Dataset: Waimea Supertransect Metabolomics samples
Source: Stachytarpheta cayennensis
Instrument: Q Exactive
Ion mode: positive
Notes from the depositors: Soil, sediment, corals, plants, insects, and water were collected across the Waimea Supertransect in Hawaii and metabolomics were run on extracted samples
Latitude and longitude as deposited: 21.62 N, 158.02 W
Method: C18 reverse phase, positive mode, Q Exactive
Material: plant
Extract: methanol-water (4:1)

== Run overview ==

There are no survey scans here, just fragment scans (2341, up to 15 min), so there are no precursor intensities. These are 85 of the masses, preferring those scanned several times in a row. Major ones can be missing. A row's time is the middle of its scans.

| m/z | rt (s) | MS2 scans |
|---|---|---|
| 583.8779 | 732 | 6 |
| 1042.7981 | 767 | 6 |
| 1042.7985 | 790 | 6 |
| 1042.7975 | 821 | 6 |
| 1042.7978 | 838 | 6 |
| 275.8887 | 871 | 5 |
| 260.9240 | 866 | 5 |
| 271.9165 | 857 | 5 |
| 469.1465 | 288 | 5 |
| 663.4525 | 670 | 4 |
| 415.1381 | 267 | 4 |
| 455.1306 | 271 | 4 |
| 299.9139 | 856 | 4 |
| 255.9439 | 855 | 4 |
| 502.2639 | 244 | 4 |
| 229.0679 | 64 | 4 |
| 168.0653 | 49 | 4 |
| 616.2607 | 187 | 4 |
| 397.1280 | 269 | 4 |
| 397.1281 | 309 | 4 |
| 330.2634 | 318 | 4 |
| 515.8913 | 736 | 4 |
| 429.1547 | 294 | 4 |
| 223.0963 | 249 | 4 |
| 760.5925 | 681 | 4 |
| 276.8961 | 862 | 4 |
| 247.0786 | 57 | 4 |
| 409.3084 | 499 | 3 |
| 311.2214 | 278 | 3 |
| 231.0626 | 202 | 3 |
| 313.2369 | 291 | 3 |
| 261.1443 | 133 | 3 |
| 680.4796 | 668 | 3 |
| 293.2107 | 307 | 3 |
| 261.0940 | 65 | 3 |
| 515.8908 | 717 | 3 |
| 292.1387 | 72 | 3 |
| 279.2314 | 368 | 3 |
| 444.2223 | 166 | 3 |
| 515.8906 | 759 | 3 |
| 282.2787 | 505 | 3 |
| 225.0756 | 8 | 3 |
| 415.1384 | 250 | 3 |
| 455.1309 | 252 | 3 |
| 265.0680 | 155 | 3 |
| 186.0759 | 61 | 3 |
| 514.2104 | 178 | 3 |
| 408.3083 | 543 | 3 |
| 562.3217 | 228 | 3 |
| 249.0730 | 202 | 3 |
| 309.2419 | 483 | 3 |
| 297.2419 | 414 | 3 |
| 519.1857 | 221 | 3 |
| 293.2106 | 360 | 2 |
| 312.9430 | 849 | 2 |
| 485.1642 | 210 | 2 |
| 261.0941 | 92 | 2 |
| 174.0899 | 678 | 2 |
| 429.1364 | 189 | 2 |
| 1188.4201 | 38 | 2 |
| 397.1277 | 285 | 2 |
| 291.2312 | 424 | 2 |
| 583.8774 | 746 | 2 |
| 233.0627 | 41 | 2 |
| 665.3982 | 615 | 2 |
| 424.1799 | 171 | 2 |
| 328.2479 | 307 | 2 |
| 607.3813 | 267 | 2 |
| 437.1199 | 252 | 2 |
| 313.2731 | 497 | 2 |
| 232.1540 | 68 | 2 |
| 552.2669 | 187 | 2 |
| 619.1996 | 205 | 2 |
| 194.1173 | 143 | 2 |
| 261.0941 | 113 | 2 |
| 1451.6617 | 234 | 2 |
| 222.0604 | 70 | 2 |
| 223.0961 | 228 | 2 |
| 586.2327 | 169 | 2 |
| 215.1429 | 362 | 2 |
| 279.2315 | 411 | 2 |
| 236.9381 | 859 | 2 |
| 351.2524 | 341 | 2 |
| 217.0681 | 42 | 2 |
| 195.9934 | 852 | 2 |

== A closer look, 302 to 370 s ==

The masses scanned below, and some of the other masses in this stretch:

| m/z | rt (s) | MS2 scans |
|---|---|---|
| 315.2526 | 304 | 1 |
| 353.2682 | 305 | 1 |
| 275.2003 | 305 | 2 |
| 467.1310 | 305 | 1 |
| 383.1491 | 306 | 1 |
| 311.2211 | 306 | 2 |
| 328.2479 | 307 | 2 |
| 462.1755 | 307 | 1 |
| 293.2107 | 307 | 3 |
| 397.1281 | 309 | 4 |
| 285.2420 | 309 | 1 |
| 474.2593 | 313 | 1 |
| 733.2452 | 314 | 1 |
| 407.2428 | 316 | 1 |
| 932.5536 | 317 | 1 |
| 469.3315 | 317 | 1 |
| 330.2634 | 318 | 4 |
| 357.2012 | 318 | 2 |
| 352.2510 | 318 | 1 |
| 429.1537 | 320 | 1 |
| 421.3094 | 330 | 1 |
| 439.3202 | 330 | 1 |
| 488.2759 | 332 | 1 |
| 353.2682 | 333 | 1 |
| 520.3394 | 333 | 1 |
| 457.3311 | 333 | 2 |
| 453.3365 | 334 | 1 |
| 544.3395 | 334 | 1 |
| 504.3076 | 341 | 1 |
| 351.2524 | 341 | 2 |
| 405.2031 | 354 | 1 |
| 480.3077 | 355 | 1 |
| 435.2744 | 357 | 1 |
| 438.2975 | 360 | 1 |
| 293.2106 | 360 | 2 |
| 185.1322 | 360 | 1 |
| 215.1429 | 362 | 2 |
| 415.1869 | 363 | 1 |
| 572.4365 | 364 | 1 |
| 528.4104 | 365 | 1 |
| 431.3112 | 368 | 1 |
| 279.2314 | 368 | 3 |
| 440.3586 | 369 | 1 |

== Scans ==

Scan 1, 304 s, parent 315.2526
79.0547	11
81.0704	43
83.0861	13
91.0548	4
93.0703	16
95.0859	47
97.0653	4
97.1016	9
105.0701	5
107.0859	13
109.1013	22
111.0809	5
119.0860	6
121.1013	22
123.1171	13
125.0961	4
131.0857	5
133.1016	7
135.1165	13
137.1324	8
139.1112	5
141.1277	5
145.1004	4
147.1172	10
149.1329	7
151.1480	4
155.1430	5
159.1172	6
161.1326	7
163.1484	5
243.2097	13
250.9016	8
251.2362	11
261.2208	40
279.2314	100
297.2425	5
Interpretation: C18H35O4+; most likely C18H34O4 as [M+H]+. No structure assigned. (p = 0.81).
Candidates for C18H34O4 [M+H]+, with the chance of each: 18-hydroxy-(9,10)-epoxy-octadecanoate, O=C(O)CCCCCCCC1OC1CCCCCCCCO: 10%; not listed: 90%
Annotated peaks: m/z 297.2425 C18H33O3+ (loss of H2O); m/z 279.2314 C18H31O2+ (loss of 2 H2O); m/z 261.2208 C18H29O+ (loss of 3 H2O); m/z 163.1484 C12H19+; m/z 161.1326 C12H17+; m/z 159.1172 C12H15+; m/z 155.1430 C10H19O+; m/z 151.1480 C11H19+; m/z 149.1329 C11H17+; m/z 147.1172 C11H15+; m/z 141.1277 C9H17O+; m/z 139.1112 C9H15O+; m/z 137.1324 C10H17+; m/z 135.1165 C10H15+; m/z 133.1016 C10H13+; m/z 131.0857 C10H11+; m/z 123.1171 C9H15+; m/z 121.1013 C9H13+; m/z 119.0860 C9H11+; m/z 111.0809 C7H11O+; m/z 109.1013 C8H13+; m/z 107.0859 C8H11+; m/z 105.0701 C8H9+; m/z 97.1016 C7H13+; m/z 95.0859 C7H11+; m/z 93.0703 C7H9+; m/z 91.0548 C7H7+; m/z 83.0861 C6H11+; m/z 81.0704 C6H9+; m/z 79.0547 C6H7+

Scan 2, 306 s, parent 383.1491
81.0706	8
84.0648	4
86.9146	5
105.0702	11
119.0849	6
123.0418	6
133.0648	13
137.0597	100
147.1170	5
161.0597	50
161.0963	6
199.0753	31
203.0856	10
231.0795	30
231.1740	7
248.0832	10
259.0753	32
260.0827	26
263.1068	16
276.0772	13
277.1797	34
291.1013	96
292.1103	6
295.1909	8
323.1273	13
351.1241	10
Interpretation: The ion is C22H23O6+. (p = 1.00).
Annotated peaks: m/z 351.1241 C21H19O5+ (loss of CH4O); m/z 323.1273 C20H19O4+ (loss of C2H4O2); m/z 291.1013 C19H15O3+ (loss of C3H8O3); m/z 263.1068 C18H15O2+; m/z 260.0827 C18H12O2+•; m/z 203.0856 C16H11+; m/z 199.0753 C13H11O2+; m/z 161.0963 C11H13O+; m/z 161.0597 C10H9O2+; m/z 147.1170 C11H15+; m/z 137.0597 C8H9O2+; m/z 133.0648 C9H9O+; m/z 119.0849 C9H11+; m/z 105.0702 C8H9+; m/z 81.0706 C6H9+

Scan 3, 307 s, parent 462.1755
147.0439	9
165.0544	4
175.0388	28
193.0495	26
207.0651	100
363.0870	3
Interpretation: Best ion formula, uncertain: C23H28NO9+. (p = 0.80).
Annotated peaks: m/z 207.0651 C11H11O4+; m/z 193.0495 C10H9O4+; m/z 175.0388 C10H7O3+; m/z 165.0544 C9H9O3+; m/z 147.0439 C9H7O2+

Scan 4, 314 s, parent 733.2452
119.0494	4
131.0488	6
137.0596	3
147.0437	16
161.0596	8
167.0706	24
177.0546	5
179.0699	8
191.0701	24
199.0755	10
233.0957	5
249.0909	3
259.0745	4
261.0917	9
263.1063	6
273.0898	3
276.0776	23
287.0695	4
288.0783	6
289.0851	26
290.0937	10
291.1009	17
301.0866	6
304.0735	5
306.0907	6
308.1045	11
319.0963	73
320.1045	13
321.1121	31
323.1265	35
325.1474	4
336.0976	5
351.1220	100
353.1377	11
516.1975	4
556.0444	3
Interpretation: Fragments with one fitting formula: 167.0706 C9H11O3+, 131.0488 C9H7O+.

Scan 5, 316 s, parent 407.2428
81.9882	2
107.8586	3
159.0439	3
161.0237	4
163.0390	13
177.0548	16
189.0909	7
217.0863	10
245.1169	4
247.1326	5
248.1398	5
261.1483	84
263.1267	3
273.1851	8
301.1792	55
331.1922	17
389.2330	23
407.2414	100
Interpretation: Best ion formula, uncertain: C23H35O6+. (p = 0.77).
Annotated peaks: m/z 407.2414 precursor; m/z 389.2330 C23H33O5+ (loss of H2O); m/z 301.1792 C19H25O3+; m/z 273.1851 C18H25O2+; m/z 261.1483 C16H21O3+; m/z 247.1326 C15H19O3+; m/z 245.1169 C15H17O3+; m/z 217.0863 C13H13O3+; m/z 189.0909 C12H13O2+; m/z 177.0548 C10H9O3+; m/z 163.0390 C9H7O3+; m/z 161.0237 C9H5O3+; m/z 159.0439 C10H7O2+

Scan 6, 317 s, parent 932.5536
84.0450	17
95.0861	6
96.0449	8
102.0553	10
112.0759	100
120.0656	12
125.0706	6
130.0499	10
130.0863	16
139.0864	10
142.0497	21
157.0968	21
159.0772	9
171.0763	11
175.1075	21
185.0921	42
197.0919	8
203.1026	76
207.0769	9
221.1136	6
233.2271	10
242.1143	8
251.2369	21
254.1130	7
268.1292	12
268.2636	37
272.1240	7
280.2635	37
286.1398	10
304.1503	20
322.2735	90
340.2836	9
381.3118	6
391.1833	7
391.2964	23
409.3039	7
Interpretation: Fragments with one fitting formula: 171.0763 C7H11N2O3+, 142.0497 C6H8NO3+, 139.0864 C7H11N2O+, 130.0863 C6H12NO2+, 130.0499 C5H8NO3+, 125.0706 C6H9N2O+, 120.0656 C4H10NO3+, 112.0759 C6H10NO+, 102.0553 C4H8NO2+, 96.0449 C5H6NO+, 95.0861 C7H11+, 84.0450 C4H6NO+. Often a marker: 84.0450 (glutamate or glutamine fragment); isomers are possible.

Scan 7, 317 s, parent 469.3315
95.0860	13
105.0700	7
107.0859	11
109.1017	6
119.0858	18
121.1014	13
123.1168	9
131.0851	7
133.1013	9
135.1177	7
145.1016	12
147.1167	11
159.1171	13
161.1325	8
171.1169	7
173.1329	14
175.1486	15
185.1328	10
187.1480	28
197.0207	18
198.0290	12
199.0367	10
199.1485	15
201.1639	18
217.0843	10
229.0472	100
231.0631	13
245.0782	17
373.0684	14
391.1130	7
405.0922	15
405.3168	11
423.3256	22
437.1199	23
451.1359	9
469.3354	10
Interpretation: Best ion formula, uncertain: C30H45O4+. (p = 0.66).
Annotated peaks: m/z 469.3354 precursor; m/z 423.3256 C29H43O2+ (loss of CH2O2); m/z 405.3168 C29H41O+ (loss of CH2O2 + H2O); m/z 201.1639 C15H21+; m/z 199.1485 C15H19+; m/z 187.1480 C14H19+; m/z 185.1328 C14H17+; m/z 175.1486 C13H19+; m/z 173.1329 C13H17+; m/z 171.1169 C13H15+; m/z 161.1325 C12H17+; m/z 159.1171 C12H15+; m/z 147.1167 C11H15+; m/z 145.1016 C11H13+; m/z 135.1177 C10H15+; m/z 133.1013 C10H13+; m/z 131.0851 C10H11+; m/z 123.1168 C9H15+; m/z 121.1014 C9H13+; m/z 119.0858 C9H11+; m/z 109.1017 C8H13+; m/z 107.0859 C8H11+; m/z 105.0700 C8H9+; m/z 95.0860 C7H11+

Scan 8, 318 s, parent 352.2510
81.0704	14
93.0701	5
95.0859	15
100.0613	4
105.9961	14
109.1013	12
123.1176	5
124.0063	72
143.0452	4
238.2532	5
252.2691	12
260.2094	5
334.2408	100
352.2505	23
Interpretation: C17H38NO4S+; most likely C17H37NO4S as [M+H]+. No structure assigned. (p = 0.99). Likely class: Organic sulfonic acids and derivatives.
Annotated peaks: m/z 352.2505 precursor; m/z 334.2408 C17H36NO3S+ (loss of H2O); m/z 252.2691 C17H34N+; m/z 238.2532 C16H32N+; m/z 124.0063 C2H6NO3S+; m/z 123.1176 C9H15+; m/z 109.1013 C8H13+; m/z 105.9961 C2H4NO2S+; m/z 95.0859 C7H11+; m/z 93.0701 C7H9+; m/z 81.0704 C6H9+

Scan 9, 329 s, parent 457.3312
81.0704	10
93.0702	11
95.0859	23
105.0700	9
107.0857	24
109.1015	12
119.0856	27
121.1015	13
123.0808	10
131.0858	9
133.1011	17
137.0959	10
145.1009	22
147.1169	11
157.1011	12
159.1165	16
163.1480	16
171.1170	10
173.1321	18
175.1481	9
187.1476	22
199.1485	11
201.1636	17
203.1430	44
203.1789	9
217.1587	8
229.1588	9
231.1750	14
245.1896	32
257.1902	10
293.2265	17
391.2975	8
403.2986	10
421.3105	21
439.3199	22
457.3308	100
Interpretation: The ion is C29H45O4+. (p = 1.00).
Annotated peaks: m/z 457.3308 precursor; m/z 439.3199 C29H43O3+ (loss of H2O); m/z 421.3105 C29H41O2+ (loss of 2 H2O); m/z 293.2265 C22H29+; m/z 257.1902 C18H25O+; m/z 245.1896 C17H25O+; m/z 231.1750 C16H23O+; m/z 229.1588 C16H21O+; m/z 217.1587 C15H21O+; m/z 203.1789 C15H23+; m/z 203.1430 C14H19O+; m/z 201.1636 C15H21+; m/z 199.1485 C15H19+; m/z 187.1476 C14H19+; m/z 175.1481 C13H19+; m/z 173.1321 C13H17+; m/z 171.1170 C13H15+; m/z 163.1480 C12H19+; m/z 159.1165 C12H15+; m/z 157.1011 C12H13+; m/z 147.1169 C11H15+; m/z 145.1009 C11H13+; m/z 137.0959 C9H13O+; m/z 133.1011 C10H13+; m/z 131.0858 C10H11+; m/z 123.0808 C8H11O+; m/z 121.1015 C9H13+; m/z 119.0856 C9H11+; m/z 109.1015 C8H13+; m/z 107.0857 C8H11+; m/z 105.0700 C8H9+; m/z 95.0859 C7H11+; m/z 93.0702 C7H9+; m/z 81.0704 C6H9+

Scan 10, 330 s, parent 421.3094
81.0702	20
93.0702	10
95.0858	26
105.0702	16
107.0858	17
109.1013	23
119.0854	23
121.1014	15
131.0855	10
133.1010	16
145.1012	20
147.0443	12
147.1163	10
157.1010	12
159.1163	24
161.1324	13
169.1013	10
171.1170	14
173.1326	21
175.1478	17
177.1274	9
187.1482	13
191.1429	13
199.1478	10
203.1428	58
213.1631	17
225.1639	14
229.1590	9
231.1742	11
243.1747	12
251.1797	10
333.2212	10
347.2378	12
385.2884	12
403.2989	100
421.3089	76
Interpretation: The ion is C29H41O2+. (p = 0.99).
Annotated peaks: m/z 421.3089 precursor; m/z 403.2989 C29H39O+ (loss of H2O); m/z 385.2884 C29H37+ (loss of 2 H2O); m/z 347.2378 C25H31O+ (loss of C4H10O); m/z 333.2212 C24H29O+ (loss of C5H12O); m/z 251.1797 C19H23+; m/z 243.1747 C17H23O+; m/z 231.1742 C16H23O+; m/z 229.1590 C16H21O+; m/z 225.1639 C17H21+; m/z 213.1631 C16H21+; m/z 203.1428 C14H19O+; m/z 199.1478 C15H19+; m/z 191.1429 C13H19O+; m/z 187.1482 C14H19+; m/z 177.1274 C12H17O+; m/z 175.1478 C13H19+; m/z 173.1326 C13H17+; m/z 171.1170 C13H15+; m/z 169.1013 C13H13+; m/z 161.1324 C12H17+; m/z 159.1163 C12H15+; m/z 157.1010 C12H13+; m/z 147.1163 C11H15+; m/z 147.0443 C9H7O2+; m/z 145.1012 C11H13+; m/z 133.1010 C10H13+; m/z 131.0855 C10H11+; m/z 121.1014 C9H13+; m/z 119.0854 C9H11+; m/z 109.1013 C8H13+; m/z 107.0858 C8H11+; m/z 105.0702 C8H9+; m/z 95.0858 C7H11+; m/z 93.0702 C7H9+; m/z 81.0702 C6H9+

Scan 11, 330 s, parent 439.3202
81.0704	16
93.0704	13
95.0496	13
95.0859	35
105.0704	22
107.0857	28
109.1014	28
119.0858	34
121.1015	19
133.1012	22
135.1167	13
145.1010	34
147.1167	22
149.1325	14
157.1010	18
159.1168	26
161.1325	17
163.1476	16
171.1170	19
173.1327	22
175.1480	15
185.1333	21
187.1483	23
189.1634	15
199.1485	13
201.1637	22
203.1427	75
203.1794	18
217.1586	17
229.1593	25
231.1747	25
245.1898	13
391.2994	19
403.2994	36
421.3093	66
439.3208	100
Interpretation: The ion is C29H43O3+. (p = 1.00).
Annotated peaks: m/z 439.3208 precursor; m/z 421.3093 C29H41O2+ (loss of H2O); m/z 403.2994 C29H39O+ (loss of 2 H2O); m/z 391.2994 C28H39O+ (loss of CH4O2); m/z 245.1898 C17H25O+; m/z 231.1747 C16H23O+; m/z 229.1593 C16H21O+; m/z 217.1586 C15H21O+; m/z 203.1794 C15H23+; m/z 203.1427 C14H19O+; m/z 201.1637 C15H21+; m/z 199.1485 C15H19+; m/z 189.1634 C14H21+; m/z 187.1483 C14H19+; m/z 185.1333 C14H17+; m/z 175.1480 C13H19+; m/z 173.1327 C13H17+; m/z 171.1170 C13H15+; m/z 163.1476 C12H19+; m/z 161.1325 C12H17+; m/z 159.1168 C12H15+; m/z 157.1010 C12H13+; m/z 149.1325 C11H17+; m/z 147.1167 C11H15+; m/z 145.1010 C11H13+; m/z 135.1167 C10H15+; m/z 133.1012 C10H13+; m/z 121.1015 C9H13+; m/z 119.0858 C9H11+; m/z 109.1014 C8H13+; m/z 107.0857 C8H11+; m/z 105.0704 C8H9+; m/z 95.0859 C7H11+; m/z 95.0496 C6H7O+; m/z 93.0704 C7H9+; m/z 81.0704 C6H9+

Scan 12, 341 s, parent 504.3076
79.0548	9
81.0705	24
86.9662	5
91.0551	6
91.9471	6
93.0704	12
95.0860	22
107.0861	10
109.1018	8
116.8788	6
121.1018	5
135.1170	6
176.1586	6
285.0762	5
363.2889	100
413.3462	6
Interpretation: lysophosphatidylethanolamine; LPE 20:3; C25H46NO7P; [M+H]+.
Annotated peaks: m/z 363.2889 C23H39O3+; m/z 135.1170 C10H15+; m/z 121.1018 C9H13+; m/z 109.1018 C8H13+; m/z 107.0861 C8H11+; m/z 95.0860 C7H11+; m/z 93.0704 C7H9+; m/z 91.0551 C7H7+; m/z 81.0705 C6H9+; m/z 79.0548 C6H7+

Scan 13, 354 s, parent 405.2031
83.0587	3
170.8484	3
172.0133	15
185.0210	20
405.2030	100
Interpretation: C24H30NaO4+; most likely C24H30O4 as [M+Na]+. No structure assigned. (p = 0.75).
Candidates for C24H30O4 [M+Na]+, with the chance of each: Farnesiferol C, CC(=CCOc1ccc2ccc(=O)oc2c1)CCC1C2(C)CCC(O2)C1(C)C: 6%; CC(=CCOc1ccc2ccc(=O)oc2c1)CCC=C(C)CCC1OC1(C)C: 4%; CC(=CCOc1ccc2ccc(=O)oc2c1)CCC1C(C)=CCC(O)C1(C)C: 4%; 5'S-hydroxyumbelliprenin, CC(C)=CCCC(C)=CC(O)CC(C)=CCOc1ccc2ccc(=O)oc2c1: 3%; not listed: 83%
Annotated peaks: m/z 405.2030 precursor; m/z 185.0210 C9H6NaO3+; m/z 172.0133 C8H5NaO3+•

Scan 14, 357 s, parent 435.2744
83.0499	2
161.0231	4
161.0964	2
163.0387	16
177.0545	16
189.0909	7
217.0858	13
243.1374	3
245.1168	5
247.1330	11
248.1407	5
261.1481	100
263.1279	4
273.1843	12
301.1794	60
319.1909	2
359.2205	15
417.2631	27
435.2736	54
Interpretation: Best ion formula, uncertain: C25H39O6+. (p = 0.52).
Annotated peaks: m/z 435.2736 precursor; m/z 417.2631 C25H37O5+ (loss of H2O); m/z 301.1794 C19H25O3+; m/z 273.1843 C18H25O2+; m/z 263.1279 C15H19O4+; m/z 261.1481 C16H21O3+; m/z 247.1330 C15H19O3+; m/z 245.1168 C15H17O3+; m/z 217.0858 C13H13O3+; m/z 189.0909 C12H13O2+; m/z 177.0545 C10H9O3+; m/z 163.0387 C9H7O3+; m/z 161.0231 C9H5O3+

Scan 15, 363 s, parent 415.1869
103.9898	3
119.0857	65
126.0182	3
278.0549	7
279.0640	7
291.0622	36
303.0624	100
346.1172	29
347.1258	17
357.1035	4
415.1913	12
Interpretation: Neutral losses: C5H8 to 347.1258. Fragments with one fitting formula: 119.0857 C9H11+. Tentative formulas, best first: C25H28NaO4+, score 0.20.

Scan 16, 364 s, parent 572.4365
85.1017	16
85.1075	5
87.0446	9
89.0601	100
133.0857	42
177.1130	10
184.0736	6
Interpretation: [M+NH4]+ of C28H58O10; a weak lead is CCCCCCCCCCOCCOCCOCCOCCOCCOCCOCCOCCOCCO or something close to it. (p = 0.52). Likely class: Organooxygen compounds.
Candidates for C28H58O10 [M+NH4]+, with the chance of each: CCCCCCCCCCOCCOCCOCCOCCOCCOCCOCCOCCOCCO: 32%; CC(C)CCCCCCCOCCOCCOCCOCCOCCOCCOCCOCCOCCO: 4%; not listed: 64%
Annotated peaks: m/z 177.1130 C8H17O4+; m/z 133.0857 C6H13O3+; m/z 89.0601 C4H9O2+; m/z 87.0446 C4H7O2+; m/z 85.1017 C6H13+

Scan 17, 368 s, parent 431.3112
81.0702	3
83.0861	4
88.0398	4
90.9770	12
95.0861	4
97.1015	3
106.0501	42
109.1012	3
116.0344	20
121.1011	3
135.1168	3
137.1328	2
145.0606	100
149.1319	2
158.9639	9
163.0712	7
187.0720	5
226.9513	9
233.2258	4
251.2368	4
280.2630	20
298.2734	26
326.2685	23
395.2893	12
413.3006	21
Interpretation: C22H43N2O6+; most likely C22H42N2O6 as [M+H]+. No structure assigned. (p = 1.00). Likely class: Carboxylic acids and derivatives.
Annotated peaks: m/z 413.3006 C22H41N2O5+ (loss of H2O); m/z 326.2685 C19H36NO3+; m/z 280.2630 C18H34NO+; m/z 251.2368 C17H31O+; m/z 233.2258 C17H29+; m/z 187.0720 C7H11N2O4+; m/z 163.0712 C5H11N2O4+; m/z 145.0606 C5H9N2O3+; m/z 116.0344 C4H6NO3+; m/z 106.0501 C3H8NO3+; m/z 88.0398 C3H6NO2+; m/z 83.0861 C6H11+

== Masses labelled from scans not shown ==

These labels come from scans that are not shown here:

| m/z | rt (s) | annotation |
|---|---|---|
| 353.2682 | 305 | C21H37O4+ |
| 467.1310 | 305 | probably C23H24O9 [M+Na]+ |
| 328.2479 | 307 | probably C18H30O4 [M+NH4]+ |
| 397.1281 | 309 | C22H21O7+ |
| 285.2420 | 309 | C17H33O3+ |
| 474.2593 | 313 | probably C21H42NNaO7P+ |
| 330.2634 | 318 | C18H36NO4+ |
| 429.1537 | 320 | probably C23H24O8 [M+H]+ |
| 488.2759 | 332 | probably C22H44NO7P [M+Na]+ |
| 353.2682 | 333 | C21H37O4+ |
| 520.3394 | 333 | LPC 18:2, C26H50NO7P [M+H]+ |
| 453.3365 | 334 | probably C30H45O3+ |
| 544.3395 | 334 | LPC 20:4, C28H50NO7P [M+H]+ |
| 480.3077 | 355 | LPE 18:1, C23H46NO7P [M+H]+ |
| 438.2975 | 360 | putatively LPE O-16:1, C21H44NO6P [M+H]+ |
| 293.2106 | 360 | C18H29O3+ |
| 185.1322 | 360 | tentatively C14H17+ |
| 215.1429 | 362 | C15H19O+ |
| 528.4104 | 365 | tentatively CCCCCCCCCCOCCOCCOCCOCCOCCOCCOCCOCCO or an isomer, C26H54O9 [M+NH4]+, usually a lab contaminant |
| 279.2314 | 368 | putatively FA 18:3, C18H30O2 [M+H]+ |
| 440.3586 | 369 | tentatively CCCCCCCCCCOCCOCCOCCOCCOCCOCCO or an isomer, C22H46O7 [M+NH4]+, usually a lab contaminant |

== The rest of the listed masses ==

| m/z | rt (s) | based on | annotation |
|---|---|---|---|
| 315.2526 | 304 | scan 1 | probably C18H34O4 [M+H]+ |
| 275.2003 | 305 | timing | probably [M+H-2H2O]+ of the molecule that gives 328.2479 (C18H30O4) |
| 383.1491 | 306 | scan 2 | C22H23O6+ |
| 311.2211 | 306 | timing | probably [M+H]+ of the molecule that gives 328.2479 (C18H30O4) |
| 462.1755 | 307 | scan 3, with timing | probably [M+NH4]+ of the molecule that gives 467.1310 (C23H24O9) |
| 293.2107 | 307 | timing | probably [M+H-H2O]+ of the molecule that gives 328.2479 (C18H30O4) |
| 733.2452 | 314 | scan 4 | no label |
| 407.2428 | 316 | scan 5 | tentatively C23H35O6+ |
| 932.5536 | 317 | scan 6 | no label |
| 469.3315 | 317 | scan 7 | tentatively C30H45O4+ |
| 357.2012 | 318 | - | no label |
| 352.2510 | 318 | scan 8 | probably C17H37NO4S [M+H]+ |
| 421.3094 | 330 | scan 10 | C29H41O2+ |
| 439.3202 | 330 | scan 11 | C29H43O3+ |
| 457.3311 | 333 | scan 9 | C29H45O4+ |
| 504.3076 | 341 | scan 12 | LPE 20:3, C25H46NO7P [M+H]+ |
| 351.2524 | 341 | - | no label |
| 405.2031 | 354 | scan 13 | probably C24H30O4 [M+Na]+ |
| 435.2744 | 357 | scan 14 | tentatively C25H39O6+ |
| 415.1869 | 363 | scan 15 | no label |
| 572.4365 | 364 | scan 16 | tentatively CCCCCCCCCCOCCOCCOCCOCCOCCOCCOCCOCCOCCO or an isomer, C28H58O10 [M+NH4]+, usually a lab contaminant |
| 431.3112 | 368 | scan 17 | probably C22H42N2O6 [M+H]+ |

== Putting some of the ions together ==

- At 305 s, 2 masses probably come from one molecule, C23H24O9: 467.1310 [M+Na]+ and 462.1755 [M+NH4]+.
- At 307 s, 4 masses probably come from one molecule, C18H30O4: 328.2479 [M+NH4]+, 311.2211 [M+H]+, 293.2107 [M+H-H2O]+ and 275.2003 [M+H-2H2O]+.